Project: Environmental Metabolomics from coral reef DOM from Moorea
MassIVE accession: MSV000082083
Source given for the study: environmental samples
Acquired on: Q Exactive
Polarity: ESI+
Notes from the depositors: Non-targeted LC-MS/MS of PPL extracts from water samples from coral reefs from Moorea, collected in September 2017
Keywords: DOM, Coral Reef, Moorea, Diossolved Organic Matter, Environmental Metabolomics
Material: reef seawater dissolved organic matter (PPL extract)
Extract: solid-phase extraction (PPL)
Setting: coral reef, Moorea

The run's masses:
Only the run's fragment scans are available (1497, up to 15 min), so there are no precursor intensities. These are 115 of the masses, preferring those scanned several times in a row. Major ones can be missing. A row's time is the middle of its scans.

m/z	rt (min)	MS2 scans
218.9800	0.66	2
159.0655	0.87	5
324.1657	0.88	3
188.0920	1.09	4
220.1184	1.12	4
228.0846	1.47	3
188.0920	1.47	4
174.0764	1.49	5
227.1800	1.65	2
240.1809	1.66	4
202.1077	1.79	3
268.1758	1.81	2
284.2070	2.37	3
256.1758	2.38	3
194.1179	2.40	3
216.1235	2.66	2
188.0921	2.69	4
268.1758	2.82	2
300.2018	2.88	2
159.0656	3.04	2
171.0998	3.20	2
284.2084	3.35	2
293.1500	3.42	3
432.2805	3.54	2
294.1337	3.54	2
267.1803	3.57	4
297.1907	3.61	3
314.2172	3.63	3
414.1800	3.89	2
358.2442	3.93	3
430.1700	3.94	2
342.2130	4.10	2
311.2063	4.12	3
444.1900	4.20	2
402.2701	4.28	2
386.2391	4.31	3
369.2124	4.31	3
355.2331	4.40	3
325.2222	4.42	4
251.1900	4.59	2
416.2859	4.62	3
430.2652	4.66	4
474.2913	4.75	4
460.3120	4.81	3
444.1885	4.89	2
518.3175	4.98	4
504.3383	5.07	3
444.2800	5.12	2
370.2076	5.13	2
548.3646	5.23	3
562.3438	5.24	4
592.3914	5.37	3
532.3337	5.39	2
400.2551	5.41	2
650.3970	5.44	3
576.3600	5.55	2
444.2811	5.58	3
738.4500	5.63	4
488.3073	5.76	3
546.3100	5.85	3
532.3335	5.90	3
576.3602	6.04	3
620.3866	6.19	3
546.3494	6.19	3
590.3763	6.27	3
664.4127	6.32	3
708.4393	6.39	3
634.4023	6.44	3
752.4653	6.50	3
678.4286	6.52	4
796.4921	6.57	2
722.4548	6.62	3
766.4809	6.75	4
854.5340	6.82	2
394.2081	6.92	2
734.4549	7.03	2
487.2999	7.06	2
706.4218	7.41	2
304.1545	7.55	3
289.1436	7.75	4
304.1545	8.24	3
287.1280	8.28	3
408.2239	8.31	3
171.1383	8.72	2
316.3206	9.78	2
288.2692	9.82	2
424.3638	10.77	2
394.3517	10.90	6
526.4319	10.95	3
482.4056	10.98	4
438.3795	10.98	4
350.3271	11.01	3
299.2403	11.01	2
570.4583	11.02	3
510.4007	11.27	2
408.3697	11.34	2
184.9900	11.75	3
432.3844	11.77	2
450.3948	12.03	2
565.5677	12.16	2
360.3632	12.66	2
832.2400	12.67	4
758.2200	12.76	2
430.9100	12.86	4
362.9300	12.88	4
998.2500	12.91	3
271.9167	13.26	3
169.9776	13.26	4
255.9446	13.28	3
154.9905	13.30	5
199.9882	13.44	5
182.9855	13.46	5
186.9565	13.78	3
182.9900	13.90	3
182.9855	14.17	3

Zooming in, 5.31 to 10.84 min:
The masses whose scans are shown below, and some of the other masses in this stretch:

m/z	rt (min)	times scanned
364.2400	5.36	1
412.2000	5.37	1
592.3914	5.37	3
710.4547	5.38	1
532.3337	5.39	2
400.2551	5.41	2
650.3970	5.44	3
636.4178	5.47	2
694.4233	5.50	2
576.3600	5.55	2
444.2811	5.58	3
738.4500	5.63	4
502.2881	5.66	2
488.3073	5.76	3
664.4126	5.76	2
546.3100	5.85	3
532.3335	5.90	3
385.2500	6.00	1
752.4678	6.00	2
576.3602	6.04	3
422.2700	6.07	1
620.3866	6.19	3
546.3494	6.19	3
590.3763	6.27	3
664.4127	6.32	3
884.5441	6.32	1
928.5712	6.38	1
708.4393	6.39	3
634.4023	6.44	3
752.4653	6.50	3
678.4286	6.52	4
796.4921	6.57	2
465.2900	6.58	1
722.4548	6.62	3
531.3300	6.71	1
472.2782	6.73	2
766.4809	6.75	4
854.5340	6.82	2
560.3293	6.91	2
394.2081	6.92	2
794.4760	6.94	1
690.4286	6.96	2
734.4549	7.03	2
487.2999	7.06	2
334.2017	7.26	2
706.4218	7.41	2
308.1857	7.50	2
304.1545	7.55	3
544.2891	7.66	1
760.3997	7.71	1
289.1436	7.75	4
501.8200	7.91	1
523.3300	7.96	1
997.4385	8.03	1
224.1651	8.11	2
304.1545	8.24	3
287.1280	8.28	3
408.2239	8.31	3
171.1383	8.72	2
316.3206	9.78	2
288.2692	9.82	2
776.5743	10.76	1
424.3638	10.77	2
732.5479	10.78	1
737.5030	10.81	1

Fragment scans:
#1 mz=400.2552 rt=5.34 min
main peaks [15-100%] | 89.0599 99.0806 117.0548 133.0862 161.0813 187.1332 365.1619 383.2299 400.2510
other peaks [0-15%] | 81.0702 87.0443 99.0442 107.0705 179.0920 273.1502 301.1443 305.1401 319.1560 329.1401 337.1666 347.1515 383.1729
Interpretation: Likely formula C17H34O9 ([M+NH4]+, ion C17H38NO9+).
Assigned peaks: 81.0702 = C6H9+ | 87.0443 = C4H7O2+ | 89.0599 = C4H9O2+ | 99.0442 = C5H7O2+ | 99.0806 = C6H11O+ | 107.0705 = C4H11O3+ | 117.0548 = C5H9O3+ | 161.0813 = C7H13O4+ | 179.0920 = C7H15O5+ | 187.1332 = C10H19O3+ | 400.2510 = C17H38NO9+ (precursor)

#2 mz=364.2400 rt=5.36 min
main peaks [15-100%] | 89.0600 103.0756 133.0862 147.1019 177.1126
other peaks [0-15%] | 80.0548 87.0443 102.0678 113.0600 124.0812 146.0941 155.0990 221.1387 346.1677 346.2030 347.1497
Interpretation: By mass alone: 147.1019 C7H15O3+, 113.0600 C6H9O2+, 103.0756 C5H11O2+, 89.0600 C4H9O2+, 87.0443 C4H7O2+. Possible markers: 89.0600 (polyethylene glycol unit).

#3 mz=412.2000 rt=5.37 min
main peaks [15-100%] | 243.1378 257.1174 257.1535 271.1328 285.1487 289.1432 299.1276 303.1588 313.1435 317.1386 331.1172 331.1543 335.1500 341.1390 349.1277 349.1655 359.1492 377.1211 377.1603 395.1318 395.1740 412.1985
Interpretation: Mass differences fit NH3 to 395.1740.

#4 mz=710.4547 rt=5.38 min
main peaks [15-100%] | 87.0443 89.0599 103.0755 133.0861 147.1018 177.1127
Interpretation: [M+NH4]+ of C31H64O16; best candidate, uncertain: COCCOCCOCCOCCOCCOCCOCCOCCOCCOCCOCCOCCOCCOCCOCCO. Likely class: Organooxygen compounds.
Chance of each structure for C31H64O16 [M+NH4]+: COCCOCCOCCOCCOCCOCCOCCOCCOCCOCCOCCOCCOCCOCCOCCO, p=0.62 | not listed, p=0.38
Assigned peaks: 87.0443 = C4H7O2+ | 89.0599 = C4H9O2+ | 103.0755 = C5H11O2+ | 147.1018 = C7H15O3+ | 177.1127 = C8H17O4+

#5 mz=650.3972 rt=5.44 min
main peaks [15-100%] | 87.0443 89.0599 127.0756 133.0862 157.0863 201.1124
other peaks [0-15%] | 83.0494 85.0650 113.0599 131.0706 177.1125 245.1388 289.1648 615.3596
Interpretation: Likely formula C28H56O15 ([M+NH4]+, ion C28H60NO15+).
Assigned peaks: 83.0494 = C5H7O+ | 85.0650 = C5H9O+ | 87.0443 = C4H7O2+ | 89.0599 = C4H9O2+ | 113.0599 = C6H9O2+ | 127.0756 = C7H11O2+ | 131.0706 = C6H11O3+ | 157.0863 = C8H13O3+ | 177.1125 = C8H17O4+ | 201.1124 = C10H17O4+ | 245.1388 = C12H21O5+ | 289.1648 = C14H25O6+ | 615.3596 = C28H55O14+

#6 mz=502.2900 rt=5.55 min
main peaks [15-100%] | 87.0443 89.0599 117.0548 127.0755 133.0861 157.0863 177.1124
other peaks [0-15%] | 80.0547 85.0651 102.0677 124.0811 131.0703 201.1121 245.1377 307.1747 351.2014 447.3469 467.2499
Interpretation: By mass alone: 157.0863 C8H13O3+, 127.0755 C7H11O2+, 117.0548 C5H9O3+, 89.0599 C4H9O2+, 87.0443 C4H7O2+. Possible markers: 89.0599 (polyethylene glycol unit).

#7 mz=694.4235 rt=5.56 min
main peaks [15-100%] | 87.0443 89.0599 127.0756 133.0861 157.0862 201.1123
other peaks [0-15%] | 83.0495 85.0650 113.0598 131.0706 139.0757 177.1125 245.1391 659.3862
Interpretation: Tentative composition C30H64NO16+.
Assigned peaks: 83.0495 = C5H7O+ | 85.0650 = C5H9O+ | 87.0443 = C4H7O2+ | 89.0599 = C4H9O2+ | 113.0598 = C6H9O2+ | 127.0756 = C7H11O2+ | 131.0706 = C6H11O3+ | 139.0757 = C8H11O2+ | 157.0862 = C8H13O3+ | 177.1125 = C8H17O4+ | 201.1123 = C10H17O4+ | 245.1391 = C12H21O5+ | 659.3862 = C30H59O15+

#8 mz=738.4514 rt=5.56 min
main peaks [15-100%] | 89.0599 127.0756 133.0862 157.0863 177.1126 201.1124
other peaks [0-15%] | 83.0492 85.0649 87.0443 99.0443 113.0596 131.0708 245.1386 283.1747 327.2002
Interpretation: Tentative composition C32H68NO17+. This scan alone may not settle the call.
Chance of each structure for C32H64O17 [M+NH4]+: CC(=O)OCCOCCOCCOCCOCCOCCOCCOCCOCCOCCOCCOCCOCCOCCOCCO, p=0.28 | not listed, p=0.72
Assigned peaks: 83.0492 = C5H7O+ | 85.0649 = C5H9O+ | 87.0443 = C4H7O2+ | 89.0599 = C4H9O2+ | 99.0443 = C5H7O2+ | 113.0596 = C6H9O2+ | 127.0756 = C7H11O2+ | 131.0708 = C6H11O3+ | 157.0863 = C8H13O3+ | 177.1126 = C8H17O4+ | 201.1124 = C10H17O4+ | 245.1386 = C12H21O5+ | 283.1747 = C12H27O7+

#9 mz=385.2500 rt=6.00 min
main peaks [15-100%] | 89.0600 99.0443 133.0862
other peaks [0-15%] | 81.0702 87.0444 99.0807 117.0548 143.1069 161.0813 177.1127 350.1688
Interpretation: By mass alone: 161.0813 C7H13O4+, 117.0548 C5H9O3+, 99.0807 C6H11O+, 99.0443 C5H7O2+, 89.0600 C4H9O2+, 87.0444 C4H7O2+, 81.0702 C6H9+. Possible markers: 89.0600 (polyethylene glycol unit).

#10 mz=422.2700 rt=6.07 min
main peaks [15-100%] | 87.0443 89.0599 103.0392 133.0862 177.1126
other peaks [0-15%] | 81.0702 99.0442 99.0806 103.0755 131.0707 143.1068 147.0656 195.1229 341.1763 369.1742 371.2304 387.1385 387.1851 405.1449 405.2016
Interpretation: By mass alone: 147.0656 C6H11O4+, 131.0707 C6H11O3+, 103.0392 C4H7O3+, 99.0806 C6H11O+, 99.0442 C5H7O2+, 89.0599 C4H9O2+, 87.0443 C4H7O2+, 81.0702 C6H9+. Possible markers: 89.0599 (polyethylene glycol unit).

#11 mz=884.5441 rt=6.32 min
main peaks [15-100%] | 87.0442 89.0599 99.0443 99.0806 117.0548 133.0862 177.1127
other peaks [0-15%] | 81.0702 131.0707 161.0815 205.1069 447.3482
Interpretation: By mass alone: 131.0707 C6H11O3+, 117.0548 C5H9O3+, 99.0806 C6H11O+, 99.0443 C5H7O2+, 89.0599 C4H9O2+, 87.0442 C4H7O2+, 81.0702 C6H9+. Possible markers: 89.0599 (polyethylene glycol unit).

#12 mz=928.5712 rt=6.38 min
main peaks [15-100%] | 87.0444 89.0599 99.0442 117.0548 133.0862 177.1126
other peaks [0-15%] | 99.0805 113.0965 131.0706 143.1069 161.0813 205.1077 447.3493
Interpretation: By mass alone: 161.0813 C7H13O4+, 143.1069 C8H15O2+, 117.0548 C5H9O3+, 99.0805 C6H11O+, 99.0442 C5H7O2+, 89.0599 C4H9O2+, 87.0444 C4H7O2+. Possible markers: 89.0599 (polyethylene glycol unit).

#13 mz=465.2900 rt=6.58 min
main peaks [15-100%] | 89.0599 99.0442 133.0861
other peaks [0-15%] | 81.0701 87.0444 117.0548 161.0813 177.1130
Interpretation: By mass alone: 117.0548 C5H9O3+, 99.0442 C5H7O2+, 89.0599 C4H9O2+, 87.0444 C4H7O2+. Possible markers: 89.0599 (polyethylene glycol unit). Candidate ion formulas, none certain: C23H47O5P2+ 0.11.

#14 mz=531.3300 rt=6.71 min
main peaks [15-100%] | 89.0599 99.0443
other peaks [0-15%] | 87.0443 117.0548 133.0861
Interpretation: Candidate ion formulas, none certain: C29H48NaO7+ 0.58. If right, neutral C29H48O7, [M+Na]+. If C29H48NaO7+: fragments: 117.0548 C5H9O3+, 99.0443 C5H7O2+, 87.0443 C4H7O2+.

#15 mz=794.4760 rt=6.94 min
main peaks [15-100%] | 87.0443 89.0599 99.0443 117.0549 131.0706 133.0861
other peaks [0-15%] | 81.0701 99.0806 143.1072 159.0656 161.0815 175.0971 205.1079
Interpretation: By mass alone: 161.0815 C7H13O4+, 159.0656 C7H11O4+, 131.0706 C6H11O3+, 117.0549 C5H9O3+, 99.0806 C6H11O+, 99.0443 C5H7O2+, 89.0599 C4H9O2+, 87.0443 C4H7O2+. Possible markers: 89.0599 (polyethylene glycol unit).

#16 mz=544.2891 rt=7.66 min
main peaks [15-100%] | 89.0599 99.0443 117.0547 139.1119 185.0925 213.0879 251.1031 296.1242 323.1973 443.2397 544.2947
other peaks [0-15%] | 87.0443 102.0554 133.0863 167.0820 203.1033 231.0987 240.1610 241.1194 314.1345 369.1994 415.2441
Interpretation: By mass alone: 167.0820 C8H11N2O2+, 139.1119 C9H15O+, 117.0547 C5H9O3+, 102.0554 C4H8NO2+, 99.0443 C5H7O2+, 89.0599 C4H9O2+, 87.0443 C4H7O2+. Possible markers: 89.0599 (polyethylene glycol unit).

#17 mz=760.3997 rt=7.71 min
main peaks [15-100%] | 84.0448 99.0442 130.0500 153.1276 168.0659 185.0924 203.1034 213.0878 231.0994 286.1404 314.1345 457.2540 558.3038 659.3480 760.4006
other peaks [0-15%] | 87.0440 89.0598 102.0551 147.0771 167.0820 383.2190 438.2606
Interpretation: By mass alone: 168.0659 C8H10NO3+, 167.0820 C8H11N2O2+, 153.1276 C10H17O+, 147.0771 C5H11N2O3+, 130.0500 C5H8NO3+, 102.0551 C4H8NO2+, 99.0442 C5H7O2+, 89.0598 C4H9O2+, 87.0440 C4H7O2+, 84.0448 C4H6NO+. Possible markers: 84.0448 (glutamate or glutamine fragment).

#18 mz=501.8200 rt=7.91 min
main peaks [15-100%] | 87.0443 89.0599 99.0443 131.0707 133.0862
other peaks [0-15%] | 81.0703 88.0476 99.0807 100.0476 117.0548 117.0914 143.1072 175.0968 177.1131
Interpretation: By mass alone: 131.0707 C6H11O3+, 117.0548 C5H9O3+, 99.0807 C6H11O+, 99.0443 C5H7O2+, 89.0599 C4H9O2+, 87.0443 C4H7O2+, 81.0703 C6H9+. Possible markers: 89.0599 (polyethylene glycol unit).

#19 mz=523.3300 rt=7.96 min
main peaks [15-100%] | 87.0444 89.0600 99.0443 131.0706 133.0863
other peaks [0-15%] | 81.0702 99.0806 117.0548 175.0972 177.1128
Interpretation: By mass alone: 131.0706 C6H11O3+, 117.0548 C5H9O3+, 99.0806 C6H11O+, 99.0443 C5H7O2+, 89.0600 C4H9O2+, 87.0444 C4H7O2+, 81.0702 C6H9+. Possible markers: 89.0600 (polyethylene glycol unit).

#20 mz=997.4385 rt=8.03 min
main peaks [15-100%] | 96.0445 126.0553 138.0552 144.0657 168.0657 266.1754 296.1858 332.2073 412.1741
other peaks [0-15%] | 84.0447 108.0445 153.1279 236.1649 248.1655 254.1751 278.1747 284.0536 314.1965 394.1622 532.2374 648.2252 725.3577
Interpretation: By mass alone: 168.0657 C8H10NO3+, 153.1279 C10H17O+, 144.0657 C6H10NO3+, 138.0552 C7H8NO2+, 126.0553 C6H8NO2+, 108.0445 C6H6NO+, 96.0445 C5H6NO+, 84.0447 C4H6NO+.

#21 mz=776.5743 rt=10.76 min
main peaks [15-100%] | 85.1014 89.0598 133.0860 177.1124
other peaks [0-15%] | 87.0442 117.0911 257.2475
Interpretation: Likely formula C38H78O14 ([M+NH4]+, ion C38H82NO14+). Likely class: Organooxygen compounds.
Assigned peaks: 85.1014 = C6H13+ | 87.0442 = C4H7O2+ | 89.0598 = C4H9O2+ | 117.0911 = C6H13O2+ | 177.1124 = C8H17O4+ | 257.2475 = C16H33O2+

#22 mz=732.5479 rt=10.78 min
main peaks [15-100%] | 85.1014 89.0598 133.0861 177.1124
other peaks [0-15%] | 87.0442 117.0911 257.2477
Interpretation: [M+NH4]+ of C36H74O13; a weak lead is CCCCCCCCCCCCOCCOCCOCCOCCOCCOCCOCCOCCOCCOCCOCCOCCO or something close to it.
Assigned peaks: 85.1014 = C6H13+ | 87.0442 = C4H7O2+ | 89.0598 = C4H9O2+ | 117.0911 = C6H13O2+ | 177.1124 = C8H17O4+ | 257.2477 = C16H33O2+

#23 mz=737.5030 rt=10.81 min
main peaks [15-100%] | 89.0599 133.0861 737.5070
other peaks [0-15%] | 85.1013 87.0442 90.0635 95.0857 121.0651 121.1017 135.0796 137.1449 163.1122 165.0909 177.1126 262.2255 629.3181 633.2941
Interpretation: Elutes with scan 22, and together they fit one molecule, C36H74O13, as [M+NH4]+ there and [M+Na]+ here. That would make the ion C36H74NaO13+.
Assigned peaks: 85.1013 = C6H13+ | 87.0442 = C4H7O2+ | 89.0599 = C4H9O2+ | 95.0857 = C7H11+ | 121.0651 = C8H9O+ | 121.1017 = C9H13+ | 135.0796 = C9H11O+ | 163.1122 = C11H15O+ | 165.0909 = C10H13O2+ | 177.1126 = C8H17O4+ | 737.5070 = C36H74NaO13+ (precursor)

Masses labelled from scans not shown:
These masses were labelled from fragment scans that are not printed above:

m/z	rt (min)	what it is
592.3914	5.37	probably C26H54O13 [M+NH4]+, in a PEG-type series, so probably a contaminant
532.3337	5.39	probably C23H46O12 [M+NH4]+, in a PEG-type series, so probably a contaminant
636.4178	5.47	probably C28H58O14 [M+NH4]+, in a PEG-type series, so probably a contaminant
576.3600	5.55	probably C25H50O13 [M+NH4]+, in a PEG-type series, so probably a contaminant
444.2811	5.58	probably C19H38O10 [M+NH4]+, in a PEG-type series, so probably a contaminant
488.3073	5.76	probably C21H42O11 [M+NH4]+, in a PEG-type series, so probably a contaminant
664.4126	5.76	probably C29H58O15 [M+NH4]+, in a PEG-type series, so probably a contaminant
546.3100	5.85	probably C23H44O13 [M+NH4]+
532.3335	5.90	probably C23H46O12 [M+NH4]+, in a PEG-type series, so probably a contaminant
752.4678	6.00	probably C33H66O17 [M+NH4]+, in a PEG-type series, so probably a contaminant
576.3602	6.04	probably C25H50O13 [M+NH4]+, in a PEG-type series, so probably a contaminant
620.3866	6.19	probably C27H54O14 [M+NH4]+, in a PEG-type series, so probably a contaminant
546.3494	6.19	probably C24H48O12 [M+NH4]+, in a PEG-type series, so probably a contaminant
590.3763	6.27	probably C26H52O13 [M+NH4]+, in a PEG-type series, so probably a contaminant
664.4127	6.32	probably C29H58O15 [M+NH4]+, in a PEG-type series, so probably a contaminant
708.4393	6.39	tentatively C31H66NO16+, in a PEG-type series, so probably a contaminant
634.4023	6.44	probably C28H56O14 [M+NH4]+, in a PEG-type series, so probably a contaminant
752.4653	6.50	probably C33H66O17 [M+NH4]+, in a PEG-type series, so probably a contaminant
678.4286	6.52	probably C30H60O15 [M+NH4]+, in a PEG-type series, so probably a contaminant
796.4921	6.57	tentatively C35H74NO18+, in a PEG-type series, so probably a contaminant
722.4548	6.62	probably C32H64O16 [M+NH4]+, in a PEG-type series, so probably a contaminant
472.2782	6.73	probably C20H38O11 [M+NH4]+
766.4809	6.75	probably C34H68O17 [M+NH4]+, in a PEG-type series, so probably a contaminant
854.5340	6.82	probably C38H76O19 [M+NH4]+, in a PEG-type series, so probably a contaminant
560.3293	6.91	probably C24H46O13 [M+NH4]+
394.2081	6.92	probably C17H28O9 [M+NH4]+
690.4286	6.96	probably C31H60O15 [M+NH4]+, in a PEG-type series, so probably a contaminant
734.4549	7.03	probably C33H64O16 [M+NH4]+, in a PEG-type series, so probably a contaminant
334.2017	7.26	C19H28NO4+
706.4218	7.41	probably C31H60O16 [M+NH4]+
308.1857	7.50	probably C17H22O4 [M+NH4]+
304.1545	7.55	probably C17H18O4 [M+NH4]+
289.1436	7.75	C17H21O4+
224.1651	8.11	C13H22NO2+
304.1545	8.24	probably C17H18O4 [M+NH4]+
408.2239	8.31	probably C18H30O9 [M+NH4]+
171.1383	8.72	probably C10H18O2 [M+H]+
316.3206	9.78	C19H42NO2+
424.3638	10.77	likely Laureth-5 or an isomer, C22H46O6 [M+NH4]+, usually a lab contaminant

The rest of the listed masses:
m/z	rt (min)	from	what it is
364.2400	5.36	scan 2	unknown
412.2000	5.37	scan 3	unknown
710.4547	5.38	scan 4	tentatively COCCOCCOCCOCCOCCOCCOCCOCCOCCOCCOCCOCCOCCOCCOCCO, C31H64O16 [M+NH4]+, usually a lab contaminant
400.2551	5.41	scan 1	probably C17H34O9 [M+NH4]+, in a PEG-type series, so probably a contaminant
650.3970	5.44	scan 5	probably C28H56O15 [M+NH4]+, in a PEG-type series, so probably a contaminant
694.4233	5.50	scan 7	tentatively C30H64NO16+, in a PEG-type series, so probably a contaminant
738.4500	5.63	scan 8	tentatively C32H68NO17+, in a PEG-type series, so probably a contaminant
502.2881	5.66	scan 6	unknown
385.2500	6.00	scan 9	unknown
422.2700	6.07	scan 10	unknown
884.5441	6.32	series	likely a PEG-type polymer or detergent, one of a series with steps of C2H4O
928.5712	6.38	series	likely a PEG-type polymer or detergent, one of a series with steps of C2H4O
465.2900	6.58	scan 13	unknown
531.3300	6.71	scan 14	unknown
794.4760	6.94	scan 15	unknown
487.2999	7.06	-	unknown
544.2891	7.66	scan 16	unknown
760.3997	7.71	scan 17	unknown
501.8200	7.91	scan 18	unknown
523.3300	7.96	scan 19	unknown
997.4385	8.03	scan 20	unknown
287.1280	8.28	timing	probably [M+H]+ of the molecule that gives 304.1545 (C17H18O4)
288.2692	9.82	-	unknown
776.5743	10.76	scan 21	probably C38H78O14 [M+NH4]+, in a PEG-type series, so probably a contaminant
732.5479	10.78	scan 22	tentatively CCCCCCCCCCCCOCCOCCOCCOCCOCCOCCOCCOCCOCCOCCOCCOCCO or an isomer, C36H74O13 [M+NH4]+, usually a lab contaminant
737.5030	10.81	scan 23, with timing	probably [M+Na]+ of the molecule that gives 732.5479 (C36H74O13), usually a lab contaminant

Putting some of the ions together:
- At 8.24 min, 2 masses probably come from one molecule, C17H18O4: 304.1545 [M+NH4]+ and 287.1280 [M+H]+.
- At 10.78 min, 2 masses probably come from one molecule, tentatively CCCCCCCCCCCCOCCOCCOCCOCCOCCOCCOCCOCCOCCOCCOCCOCCO or an isomer (C36H74O13), usually a lab contaminant: 732.5479 [M+NH4]+ and 737.5030 [M+Na]+.